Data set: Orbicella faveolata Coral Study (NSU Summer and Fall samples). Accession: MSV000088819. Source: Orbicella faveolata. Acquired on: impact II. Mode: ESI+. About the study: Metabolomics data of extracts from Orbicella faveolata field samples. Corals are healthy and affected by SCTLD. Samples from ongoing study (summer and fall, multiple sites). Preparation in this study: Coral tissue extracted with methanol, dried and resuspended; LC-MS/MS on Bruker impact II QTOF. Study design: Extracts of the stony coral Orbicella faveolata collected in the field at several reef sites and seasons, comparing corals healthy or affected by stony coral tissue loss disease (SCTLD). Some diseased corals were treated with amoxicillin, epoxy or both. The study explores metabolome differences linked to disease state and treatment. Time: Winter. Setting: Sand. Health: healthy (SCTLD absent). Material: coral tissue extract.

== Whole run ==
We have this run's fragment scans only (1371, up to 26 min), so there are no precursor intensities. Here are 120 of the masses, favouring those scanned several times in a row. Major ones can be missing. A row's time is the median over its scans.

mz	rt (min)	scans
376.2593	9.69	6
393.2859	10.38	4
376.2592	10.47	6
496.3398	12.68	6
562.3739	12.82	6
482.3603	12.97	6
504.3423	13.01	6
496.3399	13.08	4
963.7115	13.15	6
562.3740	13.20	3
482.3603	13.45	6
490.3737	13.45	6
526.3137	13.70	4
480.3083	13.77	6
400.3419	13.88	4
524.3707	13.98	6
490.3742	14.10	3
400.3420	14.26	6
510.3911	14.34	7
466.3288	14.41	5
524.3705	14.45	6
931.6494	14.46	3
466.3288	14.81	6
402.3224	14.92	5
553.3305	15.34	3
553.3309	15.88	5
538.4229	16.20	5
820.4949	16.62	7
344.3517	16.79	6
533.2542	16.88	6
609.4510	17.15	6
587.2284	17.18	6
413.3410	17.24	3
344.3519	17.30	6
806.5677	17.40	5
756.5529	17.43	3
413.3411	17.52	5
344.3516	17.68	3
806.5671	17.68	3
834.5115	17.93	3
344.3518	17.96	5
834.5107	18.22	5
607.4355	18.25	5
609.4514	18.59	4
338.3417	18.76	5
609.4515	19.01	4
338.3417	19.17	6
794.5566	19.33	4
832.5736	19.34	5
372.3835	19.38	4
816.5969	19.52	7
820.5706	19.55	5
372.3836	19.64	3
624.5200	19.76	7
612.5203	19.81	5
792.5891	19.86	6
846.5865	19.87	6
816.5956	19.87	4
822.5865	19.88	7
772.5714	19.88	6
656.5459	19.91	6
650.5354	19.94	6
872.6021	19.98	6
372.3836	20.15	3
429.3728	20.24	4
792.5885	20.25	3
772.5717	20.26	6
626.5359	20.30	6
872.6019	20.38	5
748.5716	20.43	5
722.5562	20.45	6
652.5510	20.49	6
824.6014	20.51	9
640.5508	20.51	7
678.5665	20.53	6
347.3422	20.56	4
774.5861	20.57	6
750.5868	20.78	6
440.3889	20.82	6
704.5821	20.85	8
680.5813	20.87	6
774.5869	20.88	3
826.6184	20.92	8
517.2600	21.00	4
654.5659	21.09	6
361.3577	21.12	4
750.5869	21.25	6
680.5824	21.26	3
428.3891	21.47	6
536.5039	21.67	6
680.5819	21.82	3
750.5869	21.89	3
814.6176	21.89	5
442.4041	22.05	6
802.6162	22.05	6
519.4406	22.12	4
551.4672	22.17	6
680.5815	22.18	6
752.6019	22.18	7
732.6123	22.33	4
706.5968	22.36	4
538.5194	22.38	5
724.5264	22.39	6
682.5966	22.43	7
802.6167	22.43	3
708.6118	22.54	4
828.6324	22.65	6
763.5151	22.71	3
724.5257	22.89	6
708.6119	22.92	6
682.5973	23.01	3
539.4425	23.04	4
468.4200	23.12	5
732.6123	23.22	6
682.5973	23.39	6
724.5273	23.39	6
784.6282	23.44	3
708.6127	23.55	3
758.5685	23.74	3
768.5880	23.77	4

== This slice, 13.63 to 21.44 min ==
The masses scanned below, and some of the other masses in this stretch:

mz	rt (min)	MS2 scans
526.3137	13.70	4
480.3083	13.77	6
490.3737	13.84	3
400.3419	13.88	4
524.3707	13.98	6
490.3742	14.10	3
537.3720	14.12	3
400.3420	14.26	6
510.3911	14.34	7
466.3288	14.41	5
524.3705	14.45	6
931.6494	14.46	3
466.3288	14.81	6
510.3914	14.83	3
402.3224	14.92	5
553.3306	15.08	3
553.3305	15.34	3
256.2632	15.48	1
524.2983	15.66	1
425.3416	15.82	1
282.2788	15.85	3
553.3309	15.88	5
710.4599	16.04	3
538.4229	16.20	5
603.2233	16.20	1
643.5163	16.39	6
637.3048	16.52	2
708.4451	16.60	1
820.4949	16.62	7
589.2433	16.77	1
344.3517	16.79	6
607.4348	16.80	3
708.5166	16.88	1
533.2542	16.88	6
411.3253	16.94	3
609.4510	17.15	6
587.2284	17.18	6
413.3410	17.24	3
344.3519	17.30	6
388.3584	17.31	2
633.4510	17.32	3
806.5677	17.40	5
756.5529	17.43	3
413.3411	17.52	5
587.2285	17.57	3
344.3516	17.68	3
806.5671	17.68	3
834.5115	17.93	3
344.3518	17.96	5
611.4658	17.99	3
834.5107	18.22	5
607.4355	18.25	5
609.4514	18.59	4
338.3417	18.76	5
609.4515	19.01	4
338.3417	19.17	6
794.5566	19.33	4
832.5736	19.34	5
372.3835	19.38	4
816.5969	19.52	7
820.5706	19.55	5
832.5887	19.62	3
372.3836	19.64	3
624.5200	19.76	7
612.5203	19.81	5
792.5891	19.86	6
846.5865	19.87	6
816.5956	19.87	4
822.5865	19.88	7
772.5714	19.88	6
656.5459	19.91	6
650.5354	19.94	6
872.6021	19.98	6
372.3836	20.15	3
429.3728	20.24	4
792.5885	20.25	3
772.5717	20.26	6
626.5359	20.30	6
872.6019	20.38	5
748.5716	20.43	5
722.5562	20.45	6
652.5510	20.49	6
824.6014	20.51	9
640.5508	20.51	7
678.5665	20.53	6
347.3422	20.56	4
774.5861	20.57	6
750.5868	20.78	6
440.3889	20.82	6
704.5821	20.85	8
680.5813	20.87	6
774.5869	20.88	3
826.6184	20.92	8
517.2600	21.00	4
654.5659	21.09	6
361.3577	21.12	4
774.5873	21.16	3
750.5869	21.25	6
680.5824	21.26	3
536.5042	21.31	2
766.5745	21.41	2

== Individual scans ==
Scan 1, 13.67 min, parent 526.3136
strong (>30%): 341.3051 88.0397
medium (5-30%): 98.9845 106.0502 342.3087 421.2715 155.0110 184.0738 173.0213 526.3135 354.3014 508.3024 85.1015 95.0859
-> Tentatively the lipid LPS 18:0 (C24H48NO9P, [M+H]+).
Annotated peaks: 85.1015 C6H13+; 88.0397 C3H6NO2+; 95.0859 C7H11+; 98.9845 H4O4P+; 106.0502 C3H8NO3+; 155.0110 C3H8O5P+; 173.0213 C3H10O6P+; 341.3051 C21H41O3+; 354.3014 C21H40NO3+; 421.2715 C21H42O6P+; 508.3024 C24H47NO8P+; 526.3135 C24H49NO9P+ (precursor)

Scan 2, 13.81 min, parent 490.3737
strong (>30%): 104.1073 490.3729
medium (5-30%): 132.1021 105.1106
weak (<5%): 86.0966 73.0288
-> [M+H]+ of C26H51NO7; probably LDGCC 16:0, CCCCCCCCCCCCCCCC(=O)OCC(O)COC(OCC[N+](C)(C)C)C(=O)[O-] or a near isomer.
Annotated peaks: 86.0966 C5H12N+; 104.1073 C5H14NO+; 132.1021 C6H14NO2+; 490.3729 C26H52NO7+ (precursor)

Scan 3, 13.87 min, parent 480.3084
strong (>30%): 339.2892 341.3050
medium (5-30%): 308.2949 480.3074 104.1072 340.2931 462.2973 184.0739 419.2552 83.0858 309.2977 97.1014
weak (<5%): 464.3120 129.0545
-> Ion formula C23H47NO7P+; adduct and structure open. Likely class: Glycerophospholipids.
Annotated peaks: 83.0858 C6H11+; 97.1014 C7H13+; 104.1072 C5H14NO+; 129.0545 C6H9O3+; 308.2949 C20H38NO+; 339.2892 C21H39O3+; 341.3050 C21H41O3+; 419.2552 C21H40O6P+; 462.2973 C23H45NO6P+; 480.3074 C23H47NO7P+ (precursor)

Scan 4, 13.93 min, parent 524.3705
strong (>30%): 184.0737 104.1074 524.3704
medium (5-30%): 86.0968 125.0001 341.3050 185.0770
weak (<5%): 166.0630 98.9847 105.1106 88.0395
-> Lipid: LPC 18:0 (C26H54NO7P, [M+H]+). The spectrum gives chain length, not branching or attachment site.
Annotated peaks: 86.0968 C5H12N+; 104.1074 C5H14NO+; 125.0001 C2H6O4P+; 341.3050 C21H41O3+; 524.3704 C26H55NO7P+ (precursor)

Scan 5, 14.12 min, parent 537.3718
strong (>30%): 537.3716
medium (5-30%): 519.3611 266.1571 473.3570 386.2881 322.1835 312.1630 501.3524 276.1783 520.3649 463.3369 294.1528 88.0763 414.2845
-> Neutral losses: H2O to 519.3611, 2 H2O to 501.3524, CH2O2 + H2O to 473.3570. Formula candidates: C30H53N2O4S+, score 0.83. If right, neutral C30H52N2O4S, [M+H]+. If C30H53N2O4S+: assigned product ions: 519.3611 C30H51N2O3S+, 501.3524 C30H49N2O2S+, 473.3570 C29H49N2OS+, 463.3369 C27H47N2O2S+, 386.2881 C25H40NS+, 322.1835 C18H28NO2S+, 312.1630 C16H26NO3S+, 294.1528 C16H24NO2S+, 276.1783 C17H26NS+, 266.1571 C15H24NOS+, 88.0763 C4H10NO+.

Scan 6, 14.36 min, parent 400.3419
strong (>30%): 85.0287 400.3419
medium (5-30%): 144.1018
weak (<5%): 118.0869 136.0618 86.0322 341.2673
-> Fragments are those of a acylcarnitine. Mass fits CAR 16:0, C23H45NO4, as [M+H]+.
Annotated peaks: 85.0287 C4H5O2+; 118.0869 C5H12NO2+; 144.1018 C7H14NO2+; 400.3419 C23H46NO4+ (precursor)

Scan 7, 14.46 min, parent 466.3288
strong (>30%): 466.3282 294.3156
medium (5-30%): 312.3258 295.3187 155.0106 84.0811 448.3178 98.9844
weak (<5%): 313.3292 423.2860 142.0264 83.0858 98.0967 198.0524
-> Ion formula C23H49NO6P+; adduct and structure open. Likely class: Glycerophospholipids.
Annotated peaks: 84.0811 C5H10N+; 98.9844 H4O4P+; 155.0106 C3H8O5P+; 294.3156 C20H40N+; 312.3258 C20H42NO+; 448.3178 C23H47NO5P+; 466.3282 C23H49NO6P+ (precursor)

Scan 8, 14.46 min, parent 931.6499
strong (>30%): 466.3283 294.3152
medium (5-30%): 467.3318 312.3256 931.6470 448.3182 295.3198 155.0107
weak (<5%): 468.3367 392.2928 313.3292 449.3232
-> Best ion formula, uncertain: C46H97N2O12P2+.
Annotated peaks: 155.0107 C3H8O5P+; 294.3152 C20H40N+; 312.3256 C20H42NO+; 448.3182 C23H47NO5P+; 466.3283 C23H49NO6P+; 931.6470 C46H97N2O12P2+ (precursor)

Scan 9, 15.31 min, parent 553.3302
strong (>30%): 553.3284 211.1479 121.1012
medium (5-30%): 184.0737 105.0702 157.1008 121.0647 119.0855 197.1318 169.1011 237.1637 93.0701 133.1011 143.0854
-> Formula candidates: C37H45O4+, score 0.85. If C37H45O4+: assigned product ions: 237.1637 C18H21+, 211.1479 C16H19+, 197.1318 C15H17+, 169.1011 C13H13+, 157.1008 C12H13+, 143.0854 C11H11+, 133.1011 C10H13+, 121.1012 C9H13+, 121.0647 C8H9O+, 119.0855 C9H11+, 105.0702 C8H9+, 93.0701 C7H9+.

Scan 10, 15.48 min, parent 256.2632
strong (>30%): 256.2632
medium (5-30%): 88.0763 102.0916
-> C16H34NO+; most likely C16H33NO as [M+H]+. No structure assigned. Likely class: Fatty Acyls.
Ranked candidates for C16H33NO [M+H]+: 46% Palmitamide, CCCCCCCCCCCCCCCC(N)=O; 54% something else
Annotated peaks: 88.0763 C4H10NO+; 102.0916 C5H12NO+; 256.2632 C16H34NO+ (precursor)

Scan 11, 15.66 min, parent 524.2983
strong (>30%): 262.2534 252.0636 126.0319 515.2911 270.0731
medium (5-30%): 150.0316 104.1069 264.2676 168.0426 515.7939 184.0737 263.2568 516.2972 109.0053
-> Tentatively the lipid PC 16:1;O (C24H46NO9P, [M+H]+). This spectrum alone may not be enough to confirm it.
Annotated peaks: 104.1069 C5H14NO+; 109.0053 C2H6O3P+; 126.0319 C2H9NO3P+; 150.0316 C4H9NO3P+; 168.0426 C4H11NO4P+; 252.0636 C8H15NO6P+; 262.2534 C18H32N+; 270.0731 C8H17NO7P+

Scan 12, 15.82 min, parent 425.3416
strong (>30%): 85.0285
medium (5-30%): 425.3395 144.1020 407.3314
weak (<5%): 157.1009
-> Best ion formula, uncertain: C29H45O2+.
Ranked candidates for C29H44O2 [M+H]+: 8% CC1CCC2C(C1)OC1(CCC3C4CC=C5CC(O)CCC5(C)C4CC34CC41C)C2C; 4% CC(C)=CCCC(C)C1CCC2C3C(=O)C=C4C(C)(CCC(O)C45CC5)C3CCC12C; 88% something else
Annotated peaks: 85.0285 C4H5O2+; 157.1009 C12H13+; 407.3314 C29H43O+; 425.3395 C29H45O2+ (precursor)

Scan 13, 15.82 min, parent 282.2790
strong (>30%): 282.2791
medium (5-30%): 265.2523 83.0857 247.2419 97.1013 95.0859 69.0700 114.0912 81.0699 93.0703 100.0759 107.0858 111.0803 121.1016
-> Tentatively the lipid FA 18:1 amide (C18H35NO, [M+H]+).
Annotated peaks: 69.0700 C5H9+; 81.0699 C6H9+; 83.0857 C6H11+; 93.0703 C7H9+; 95.0859 C7H11+; 97.1013 C7H13+; 100.0759 C5H10NO+; 107.0858 C8H11+; 111.0803 C7H11O+; 114.0912 C6H12NO+; 121.1016 C9H13+; 247.2419 C18H31+; 265.2523 C18H33O+; 282.2791 C18H36NO+ (precursor)

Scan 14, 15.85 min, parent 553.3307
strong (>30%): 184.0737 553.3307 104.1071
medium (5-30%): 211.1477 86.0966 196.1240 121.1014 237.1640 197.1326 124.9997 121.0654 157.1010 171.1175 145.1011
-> By mass alone: 171.1175 C13H15+, 157.1010 C12H13+, 145.1011 C11H13+, 121.1014 C9H13+, 121.0654 C8H9O+, 104.1071 C5H14NO+, 86.0966 C5H12N+.

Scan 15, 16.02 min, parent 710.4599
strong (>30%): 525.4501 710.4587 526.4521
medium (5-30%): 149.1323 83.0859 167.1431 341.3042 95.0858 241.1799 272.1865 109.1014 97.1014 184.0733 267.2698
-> Tentatively the lipid PS 29:0;O (C35H68NO11P, [M+H]+).
Annotated peaks: 83.0859 C6H11+; 95.0858 C7H11+; 97.1014 C7H13+; 109.1014 C8H13+; 149.1323 C11H17+; 167.1431 C11H19O+; 241.1799 C14H25O3+; 267.2698 C18H35O+; 272.1865 C14H26NO4+; 341.3042 C21H41O3+; 525.4501 C32H61O5+; 710.4587 C35H69NO11P+ (precursor)

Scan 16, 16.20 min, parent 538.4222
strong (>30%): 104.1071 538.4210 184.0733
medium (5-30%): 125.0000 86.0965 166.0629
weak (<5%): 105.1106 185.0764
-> C28H61NO6P+; most likely C28H60NO6P as [M+H]+. No structure assigned. Likely class: Glycerophospholipids.
Annotated peaks: 86.0965 C5H12N+; 104.1071 C5H14NO+; 125.0000 C2H6O4P+; 166.0629 C5H13NO3P+; 538.4210 C28H61NO6P+ (precursor)

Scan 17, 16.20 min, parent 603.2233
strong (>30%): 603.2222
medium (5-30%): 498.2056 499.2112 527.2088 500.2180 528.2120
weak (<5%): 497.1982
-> Best ion formula, uncertain: C35H31N4O6+.
Ranked candidates for C35H30N4O6 [M+H]+: 46% C=CC1=C(C)C2=NC1=CC1=C(C)C3=C(O)C(O)(C(=O)OC)C(=C4N=C(C=c5[nH]c(c(C=C)c5C)=C2)C(C)=C4C=CC(=O)O)C3=N1; 54% something else
Annotated peaks: 527.2088 C33H27N4O3+; 603.2222 C35H31N4O6+ (precursor)

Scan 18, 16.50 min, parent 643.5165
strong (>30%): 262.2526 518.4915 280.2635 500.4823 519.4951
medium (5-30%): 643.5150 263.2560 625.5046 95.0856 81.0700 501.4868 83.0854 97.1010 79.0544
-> C36H72N2O5P+; most likely C36H71N2O5P as [M+H]+. No structure assigned.
Ranked candidates for C36H71N2O5P [M+H]+: 57% CCCCCCCCCC=CCCC=CC(O)C(COP(=O)(O)CCN)NC(=O)CCCCCCCCCCCCCCC; 43% something else
Annotated peaks: 79.0544 C6H7+; 81.0700 C6H9+; 83.0854 C6H11+; 95.0856 C7H11+; 97.1010 C7H13+; 262.2526 C18H32N+; 280.2635 C18H34NO+; 500.4823 C34H62NO+; 518.4915 C34H64NO2+; 643.5150 C36H72N2O5P+ (precursor)

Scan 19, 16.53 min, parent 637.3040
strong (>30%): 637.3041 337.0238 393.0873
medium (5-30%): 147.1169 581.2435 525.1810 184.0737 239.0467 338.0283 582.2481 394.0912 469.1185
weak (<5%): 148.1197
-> Best ion formula, uncertain: C33H51O8P2+.
Ranked candidates for C33H50O8P2 [M+H]+: 47% CC(C)(C)c1ccc(OP2(=O)OCC3(CO2)COP(=O)(Oc2ccc(C(C)(C)C)cc2C(C)(C)C)OC3)c(C(C)(C)C)c1; 53% something else
Annotated peaks: 147.1169 C11H15+; 239.0467 C11H12O4P+; 337.0238 C11H15O8P2+; 393.0873 C15H23O8P2+; 469.1185 C21H27O8P2+; 525.1810 C25H35O8P2+; 581.2435 C29H43O8P2+; 637.3041 C33H51O8P2+ (precursor)

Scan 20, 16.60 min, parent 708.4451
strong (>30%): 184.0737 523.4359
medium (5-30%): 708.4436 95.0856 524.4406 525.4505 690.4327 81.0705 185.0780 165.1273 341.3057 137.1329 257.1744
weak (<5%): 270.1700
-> Tentatively the lipid PS 29:1;O (C35H66NO11P, [M+H]+).
Annotated peaks: 81.0705 C6H9+; 95.0856 C7H11+; 137.1329 C10H17+; 165.1273 C11H17O+; 257.1744 C14H25O4+; 270.1700 C14H24NO4+; 341.3057 C21H41O3+; 523.4359 C32H59O5+; 525.4505 C32H61O5+; 690.4327 C35H65NO10P+; 708.4436 C35H67NO11P+ (precursor)

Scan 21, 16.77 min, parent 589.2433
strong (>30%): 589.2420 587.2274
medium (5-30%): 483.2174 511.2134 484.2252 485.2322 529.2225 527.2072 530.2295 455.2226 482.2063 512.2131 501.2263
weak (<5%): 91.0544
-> Best ion formula, uncertain: C35H33N4O5+.

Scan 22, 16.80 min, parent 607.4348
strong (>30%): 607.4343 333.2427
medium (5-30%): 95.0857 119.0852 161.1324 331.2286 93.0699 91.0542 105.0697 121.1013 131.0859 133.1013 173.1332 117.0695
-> Best ion formula, uncertain: C39H59O5+.
Annotated peaks: 91.0542 C7H7+; 93.0699 C7H9+; 95.0857 C7H11+; 105.0697 C8H9+; 117.0695 C9H9+; 119.0852 C9H11+; 121.1013 C9H13+; 131.0859 C10H11+; 133.1013 C10H13+; 161.1324 C12H17+; 173.1332 C13H17+; 331.2286 C21H31O3+; 333.2427 C21H33O3+; 607.4343 C39H59O5+ (precursor)

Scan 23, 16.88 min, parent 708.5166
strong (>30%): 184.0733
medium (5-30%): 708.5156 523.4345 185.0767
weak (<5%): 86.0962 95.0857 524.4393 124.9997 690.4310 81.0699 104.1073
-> Best ion formula, uncertain: C37H75NO9P+. Likely class: Glycerophospholipids.
Ranked candidates for C37H75NO9P [M]+: 9% CCCCCCCCCCCCCCCC(=O)OCC(COP(=O)(O)OCC[N+](C)(C)C)OC(=O)CCCCCCCCCCCOC; 91% something else
Annotated peaks: 86.0962 C5H12N+; 95.0857 C7H11+; 523.4345 C32H59O5+; 708.5156 C37H75NO9P+ (precursor)

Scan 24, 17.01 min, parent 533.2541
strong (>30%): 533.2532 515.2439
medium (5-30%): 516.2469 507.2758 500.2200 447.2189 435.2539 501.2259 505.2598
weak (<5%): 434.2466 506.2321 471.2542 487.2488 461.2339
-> C33H33N4O3+; most likely C33H32N4O3 as [M+H]+. No structure assigned. Likely class: Tetrapyrroles and derivatives. This scan alone may not settle the call.
Annotated peaks: 435.2539 C29H31N4+; 447.2189 C29H27N4O+; 461.2339 C30H29N4O+; 471.2542 C32H31N4+; 487.2488 C32H31N4O+; 500.2200 C32H28N4O2+•; 505.2598 C32H33N4O2+; 515.2439 C33H31N4O2+; 533.2532 C33H33N4O3+ (precursor)

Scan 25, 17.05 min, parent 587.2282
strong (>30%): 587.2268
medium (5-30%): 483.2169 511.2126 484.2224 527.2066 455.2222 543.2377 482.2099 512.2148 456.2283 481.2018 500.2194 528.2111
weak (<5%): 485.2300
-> Best ion formula, uncertain: C35H31N4O5+. This scan alone may not settle the call.

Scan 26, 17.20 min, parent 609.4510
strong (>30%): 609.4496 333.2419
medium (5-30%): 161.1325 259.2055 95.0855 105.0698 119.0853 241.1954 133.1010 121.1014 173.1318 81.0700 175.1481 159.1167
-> Best ion formula, uncertain: C39H61O5+.
Annotated peaks: 81.0700 C6H9+; 95.0855 C7H11+; 105.0698 C8H9+; 119.0853 C9H11+; 121.1014 C9H13+; 133.1010 C10H13+; 159.1167 C12H15+; 161.1325 C12H17+; 175.1481 C13H19+; 241.1954 C18H25+; 259.2055 C18H27O+; 333.2419 C21H33O3+; 609.4496 C39H61O5+ (precursor)

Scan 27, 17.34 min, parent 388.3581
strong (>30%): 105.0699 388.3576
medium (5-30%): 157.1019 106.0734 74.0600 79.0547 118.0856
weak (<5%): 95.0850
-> Best ion formula, uncertain: C26H46NO+.
Annotated peaks: 74.0600 C3H8NO+; 79.0547 C6H7+; 95.0850 C7H11+; 105.0699 C8H9+; 157.1019 C12H13+; 388.3576 C26H46NO+ (precursor)

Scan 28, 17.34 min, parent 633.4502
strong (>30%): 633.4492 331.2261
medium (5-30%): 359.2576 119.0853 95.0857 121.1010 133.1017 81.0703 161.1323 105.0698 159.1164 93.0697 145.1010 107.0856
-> Best ion formula, uncertain: C41H61O5+.
Annotated peaks: 81.0703 C6H9+; 93.0697 C7H9+; 95.0857 C7H11+; 105.0698 C8H9+; 107.0856 C8H11+; 119.0853 C9H11+; 121.1010 C9H13+; 133.1017 C10H13+; 145.1010 C11H13+; 159.1164 C12H15+; 161.1323 C12H17+; 331.2261 C21H31O3+; 359.2576 C23H35O3+; 633.4492 C41H61O5+ (precursor)

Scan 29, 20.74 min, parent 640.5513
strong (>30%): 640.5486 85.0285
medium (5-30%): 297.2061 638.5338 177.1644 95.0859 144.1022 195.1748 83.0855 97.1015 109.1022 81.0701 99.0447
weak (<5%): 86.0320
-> Precursor ion composition C38H74NO6+; no structure assigned.
Annotated peaks: 81.0701 C6H9+; 83.0855 C6H11+; 85.0285 C4H5O2+; 95.0859 C7H11+; 97.1015 C7H13+; 99.0447 C5H7O2+; 109.1022 C8H13+; 177.1644 C13H21+; 195.1748 C13H23O+; 297.2061 C17H29O4+; 640.5486 C38H74NO6+ (precursor)

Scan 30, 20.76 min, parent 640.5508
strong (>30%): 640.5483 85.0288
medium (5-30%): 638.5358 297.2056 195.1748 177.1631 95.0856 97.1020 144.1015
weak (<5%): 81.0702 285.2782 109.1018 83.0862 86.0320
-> Level 4: C38H74NO6+.
Annotated peaks: 81.0702 C6H9+; 83.0862 C6H11+; 85.0288 C4H5O2+; 95.0856 C7H11+; 97.1020 C7H13+; 109.1018 C8H13+; 195.1748 C13H23O+; 285.2782 C18H37O2+; 297.2056 C17H29O4+; 640.5483 C38H74NO6+ (precursor)

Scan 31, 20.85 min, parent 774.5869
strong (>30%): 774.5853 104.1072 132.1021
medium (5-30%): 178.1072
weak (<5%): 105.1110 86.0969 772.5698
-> Best ion formula, uncertain: C46H80NO8+.
Annotated peaks: 104.1072 C5H14NO+; 132.1021 C6H14NO2+; 178.1072 C7H16NO4+; 774.5853 C46H80NO8+ (precursor)

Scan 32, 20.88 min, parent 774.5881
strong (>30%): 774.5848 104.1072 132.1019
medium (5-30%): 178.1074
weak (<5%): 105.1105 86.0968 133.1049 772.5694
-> Best ion formula, uncertain: C46H80NO8+.
Annotated peaks: 104.1072 C5H14NO+; 132.1019 C6H14NO2+; 178.1074 C7H16NO4+; 774.5848 C46H80NO8+ (precursor)

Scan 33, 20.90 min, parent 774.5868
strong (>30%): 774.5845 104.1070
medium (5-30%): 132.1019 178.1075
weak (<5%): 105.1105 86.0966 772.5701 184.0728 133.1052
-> Best ion formula, uncertain: C46H80NO8+.
Annotated peaks: 86.0966 C5H12N+; 104.1070 C5H14NO+; 132.1019 C6H14NO2+; 178.1075 C7H16NO4+; 774.5845 C46H80NO8+ (precursor)

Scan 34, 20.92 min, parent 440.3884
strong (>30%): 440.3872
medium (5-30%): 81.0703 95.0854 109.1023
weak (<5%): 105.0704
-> Ion formula C30H50NO+; adduct and structure open.
Annotated peaks: 81.0703 C6H9+; 95.0854 C7H11+; 105.0704 C8H9+; 109.1023 C8H13+; 440.3872 C30H50NO+ (precursor)

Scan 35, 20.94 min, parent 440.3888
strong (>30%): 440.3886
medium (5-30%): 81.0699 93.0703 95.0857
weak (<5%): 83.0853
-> Ion formula C30H50NO+; adduct and structure open.
Annotated peaks: 81.0699 C6H9+; 83.0853 C6H11+; 93.0703 C7H9+; 95.0857 C7H11+; 440.3886 C30H50NO+ (precursor)

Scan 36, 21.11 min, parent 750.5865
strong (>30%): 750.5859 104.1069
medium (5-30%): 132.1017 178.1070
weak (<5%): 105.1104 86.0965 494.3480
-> Ion formula C44H80NO8+; adduct and structure open. Likely class: Glycerolipids.
Annotated peaks: 104.1069 C5H14NO+; 132.1017 C6H14NO2+; 178.1070 C7H16NO4+; 750.5859 C44H80NO8+ (precursor)

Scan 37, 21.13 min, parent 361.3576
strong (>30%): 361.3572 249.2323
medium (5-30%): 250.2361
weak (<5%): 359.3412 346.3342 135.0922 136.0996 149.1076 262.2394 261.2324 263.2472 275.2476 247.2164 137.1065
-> Ion formula C24H45N2+; adduct and structure open.
Annotated peaks: 135.0922 C8H11N2+; 149.1076 C9H13N2+; 249.2323 C16H29N2+; 261.2324 C17H29N2+; 346.3342 C23H42N2+•; 361.3572 C24H45N2+ (precursor)

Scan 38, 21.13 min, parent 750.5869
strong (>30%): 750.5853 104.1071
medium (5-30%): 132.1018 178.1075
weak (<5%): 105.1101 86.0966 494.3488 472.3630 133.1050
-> Ion formula C44H80NO8+; adduct and structure open. Likely class: Glycerolipids.
Annotated peaks: 104.1071 C5H14NO+; 132.1018 C6H14NO2+; 178.1075 C7H16NO4+; 750.5853 C44H80NO8+ (precursor)

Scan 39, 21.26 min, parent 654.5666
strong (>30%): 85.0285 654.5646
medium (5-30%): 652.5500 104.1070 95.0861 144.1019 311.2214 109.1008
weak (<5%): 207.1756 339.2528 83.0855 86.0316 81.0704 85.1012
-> Precursor ion composition C39H76NO6+; no structure assigned.
Annotated peaks: 85.0285 C4H5O2+; 95.0861 C7H11+; 109.1008 C8H13+; 207.1756 C14H23O+; 311.2214 C18H31O4+; 339.2528 C20H35O4+; 654.5646 C39H76NO6+ (precursor)

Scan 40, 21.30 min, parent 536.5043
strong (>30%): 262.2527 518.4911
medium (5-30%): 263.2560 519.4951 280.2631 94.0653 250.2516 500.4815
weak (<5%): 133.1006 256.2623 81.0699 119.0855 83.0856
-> C34H66NO3+; most likely C34H65NO3 as [M+H]+. No structure assigned. Likely class: Sphingolipids.
Annotated peaks: 94.0653 C6H8N+; 133.1006 C10H13+; 262.2527 C18H32N+; 280.2631 C18H34NO+; 500.4815 C34H62NO+

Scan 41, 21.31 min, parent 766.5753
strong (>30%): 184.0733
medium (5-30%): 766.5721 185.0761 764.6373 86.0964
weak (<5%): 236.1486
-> Lipid: PC O-36:5 (C44H80NO7P, [M+H]+). Sum composition; the individual chains are not resolved.
Annotated peaks: 86.0964 C5H12N+; 766.5721 C44H81NO7P+ (precursor)

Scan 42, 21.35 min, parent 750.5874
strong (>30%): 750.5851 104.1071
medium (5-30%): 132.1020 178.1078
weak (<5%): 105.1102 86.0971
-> Ion formula C44H80NO8+; adduct and structure open. Likely class: Glycerolipids.
Annotated peaks: 104.1071 C5H14NO+; 132.1020 C6H14NO2+; 178.1078 C7H16NO4+; 750.5851 C44H80NO8+ (precursor)

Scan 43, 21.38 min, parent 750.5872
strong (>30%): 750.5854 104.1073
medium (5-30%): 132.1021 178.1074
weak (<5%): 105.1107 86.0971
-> Ion formula C44H80NO8+; adduct and structure open. Likely class: Glycerolipids.
Annotated peaks: 104.1073 C5H14NO+; 132.1021 C6H14NO2+; 178.1074 C7H16NO4+; 750.5854 C44H80NO8+ (precursor)

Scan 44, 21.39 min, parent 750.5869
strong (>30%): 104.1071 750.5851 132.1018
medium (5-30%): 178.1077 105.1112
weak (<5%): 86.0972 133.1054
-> Ion formula C44H80NO8+; adduct and structure open. Likely class: Glycerolipids.
Annotated peaks: 104.1071 C5H14NO+; 132.1018 C6H14NO2+; 178.1077 C7H16NO4+; 750.5851 C44H80NO8+ (precursor)

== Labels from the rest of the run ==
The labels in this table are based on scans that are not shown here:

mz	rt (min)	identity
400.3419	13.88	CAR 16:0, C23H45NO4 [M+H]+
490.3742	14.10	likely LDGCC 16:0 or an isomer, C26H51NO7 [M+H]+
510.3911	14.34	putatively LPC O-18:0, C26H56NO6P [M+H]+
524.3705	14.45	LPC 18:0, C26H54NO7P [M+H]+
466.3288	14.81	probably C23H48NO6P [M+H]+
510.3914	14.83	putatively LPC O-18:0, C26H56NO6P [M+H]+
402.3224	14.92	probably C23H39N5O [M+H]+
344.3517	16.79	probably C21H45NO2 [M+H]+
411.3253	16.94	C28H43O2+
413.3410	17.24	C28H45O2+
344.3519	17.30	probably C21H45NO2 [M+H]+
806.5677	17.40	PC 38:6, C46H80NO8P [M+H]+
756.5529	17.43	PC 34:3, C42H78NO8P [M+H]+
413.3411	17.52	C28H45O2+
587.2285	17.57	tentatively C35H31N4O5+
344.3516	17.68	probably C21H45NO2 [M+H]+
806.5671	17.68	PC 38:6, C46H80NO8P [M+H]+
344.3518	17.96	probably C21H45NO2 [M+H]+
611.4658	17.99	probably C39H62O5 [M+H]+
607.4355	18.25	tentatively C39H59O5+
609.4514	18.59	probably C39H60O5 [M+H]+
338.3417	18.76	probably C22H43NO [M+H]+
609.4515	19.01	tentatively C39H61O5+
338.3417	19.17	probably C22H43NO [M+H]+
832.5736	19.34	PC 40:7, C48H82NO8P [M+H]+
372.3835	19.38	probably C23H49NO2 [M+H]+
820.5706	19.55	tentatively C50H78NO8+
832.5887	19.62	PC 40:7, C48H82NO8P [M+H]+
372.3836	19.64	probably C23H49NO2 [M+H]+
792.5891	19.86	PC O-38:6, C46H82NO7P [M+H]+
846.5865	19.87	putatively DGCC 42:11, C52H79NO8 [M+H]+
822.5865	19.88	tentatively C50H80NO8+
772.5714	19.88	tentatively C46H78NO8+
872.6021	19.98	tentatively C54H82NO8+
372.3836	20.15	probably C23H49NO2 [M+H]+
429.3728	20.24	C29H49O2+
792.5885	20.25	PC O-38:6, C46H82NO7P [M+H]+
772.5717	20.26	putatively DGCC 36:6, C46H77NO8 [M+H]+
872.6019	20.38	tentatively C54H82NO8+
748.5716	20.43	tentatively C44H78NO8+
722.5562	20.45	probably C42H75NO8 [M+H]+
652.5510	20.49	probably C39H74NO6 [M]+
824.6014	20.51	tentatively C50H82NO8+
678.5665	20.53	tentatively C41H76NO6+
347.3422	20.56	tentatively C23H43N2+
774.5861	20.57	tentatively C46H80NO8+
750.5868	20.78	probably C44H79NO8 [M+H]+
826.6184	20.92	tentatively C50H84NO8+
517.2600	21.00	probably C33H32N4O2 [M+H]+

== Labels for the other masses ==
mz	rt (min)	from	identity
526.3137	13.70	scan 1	tentatively LPS 18:0, C24H48NO9P [M+H]+
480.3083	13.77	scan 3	C23H47NO7P+
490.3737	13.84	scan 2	likely LDGCC 16:0 or an isomer, C26H51NO7 [M+H]+
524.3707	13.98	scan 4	LPC 18:0, C26H54NO7P [M+H]+
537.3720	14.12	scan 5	not assigned
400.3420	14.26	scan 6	CAR 16:0, C23H45NO4 [M+H]+
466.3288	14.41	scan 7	C23H49NO6P+
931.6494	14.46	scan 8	tentatively C46H97N2O12P2+
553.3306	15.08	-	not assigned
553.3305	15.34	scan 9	not assigned
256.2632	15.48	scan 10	probably C16H33NO [M+H]+
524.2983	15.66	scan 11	tentatively PC 16:1;O, C24H46NO9P [M+H]+
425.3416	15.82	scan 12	tentatively C29H45O2+
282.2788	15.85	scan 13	tentatively FA 18:1 amide, C18H35NO [M+H]+, usually a lab contaminant
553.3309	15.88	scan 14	not assigned
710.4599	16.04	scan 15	tentatively PS 29:0;O, C35H68NO11P [M+H]+
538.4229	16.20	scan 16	probably C28H60NO6P [M+H]+
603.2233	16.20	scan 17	tentatively C35H31N4O6+
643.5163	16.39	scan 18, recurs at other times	probably C36H71N2O5P [M+H]+ (perhaps background, or a peak's tail)
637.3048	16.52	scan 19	tentatively C33H51O8P2+
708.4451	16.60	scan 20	tentatively PS 29:1;O, C35H66NO11P [M+H]+
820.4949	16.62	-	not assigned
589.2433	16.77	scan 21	tentatively C35H33N4O5+
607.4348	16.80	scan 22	tentatively C39H59O5+
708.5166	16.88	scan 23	tentatively C37H75NO9P+
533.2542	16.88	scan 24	probably C33H32N4O3 [M+H]+
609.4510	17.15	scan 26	tentatively C39H61O5+
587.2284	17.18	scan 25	tentatively C35H31N4O5+
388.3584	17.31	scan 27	tentatively C26H46NO+
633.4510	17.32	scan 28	tentatively C41H61O5+
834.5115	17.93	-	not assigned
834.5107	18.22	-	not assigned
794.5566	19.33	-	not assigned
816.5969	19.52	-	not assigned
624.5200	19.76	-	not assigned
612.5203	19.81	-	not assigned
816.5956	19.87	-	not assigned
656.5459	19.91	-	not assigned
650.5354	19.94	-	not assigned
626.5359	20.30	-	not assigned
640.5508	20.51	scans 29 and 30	C38H74NO6+
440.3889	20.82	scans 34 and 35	C30H50NO+
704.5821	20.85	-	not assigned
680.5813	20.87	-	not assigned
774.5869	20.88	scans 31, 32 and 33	tentatively C46H80NO8+
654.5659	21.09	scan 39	C39H76NO6+
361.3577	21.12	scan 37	C24H45N2+
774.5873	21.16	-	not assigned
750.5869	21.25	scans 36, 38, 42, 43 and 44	C44H80NO8+
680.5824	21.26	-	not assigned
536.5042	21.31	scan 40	probably C34H65NO3 [M+H]+
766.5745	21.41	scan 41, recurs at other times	PC O-36:5, C44H80NO7P [M+H]+ (perhaps background, or a peak's tail)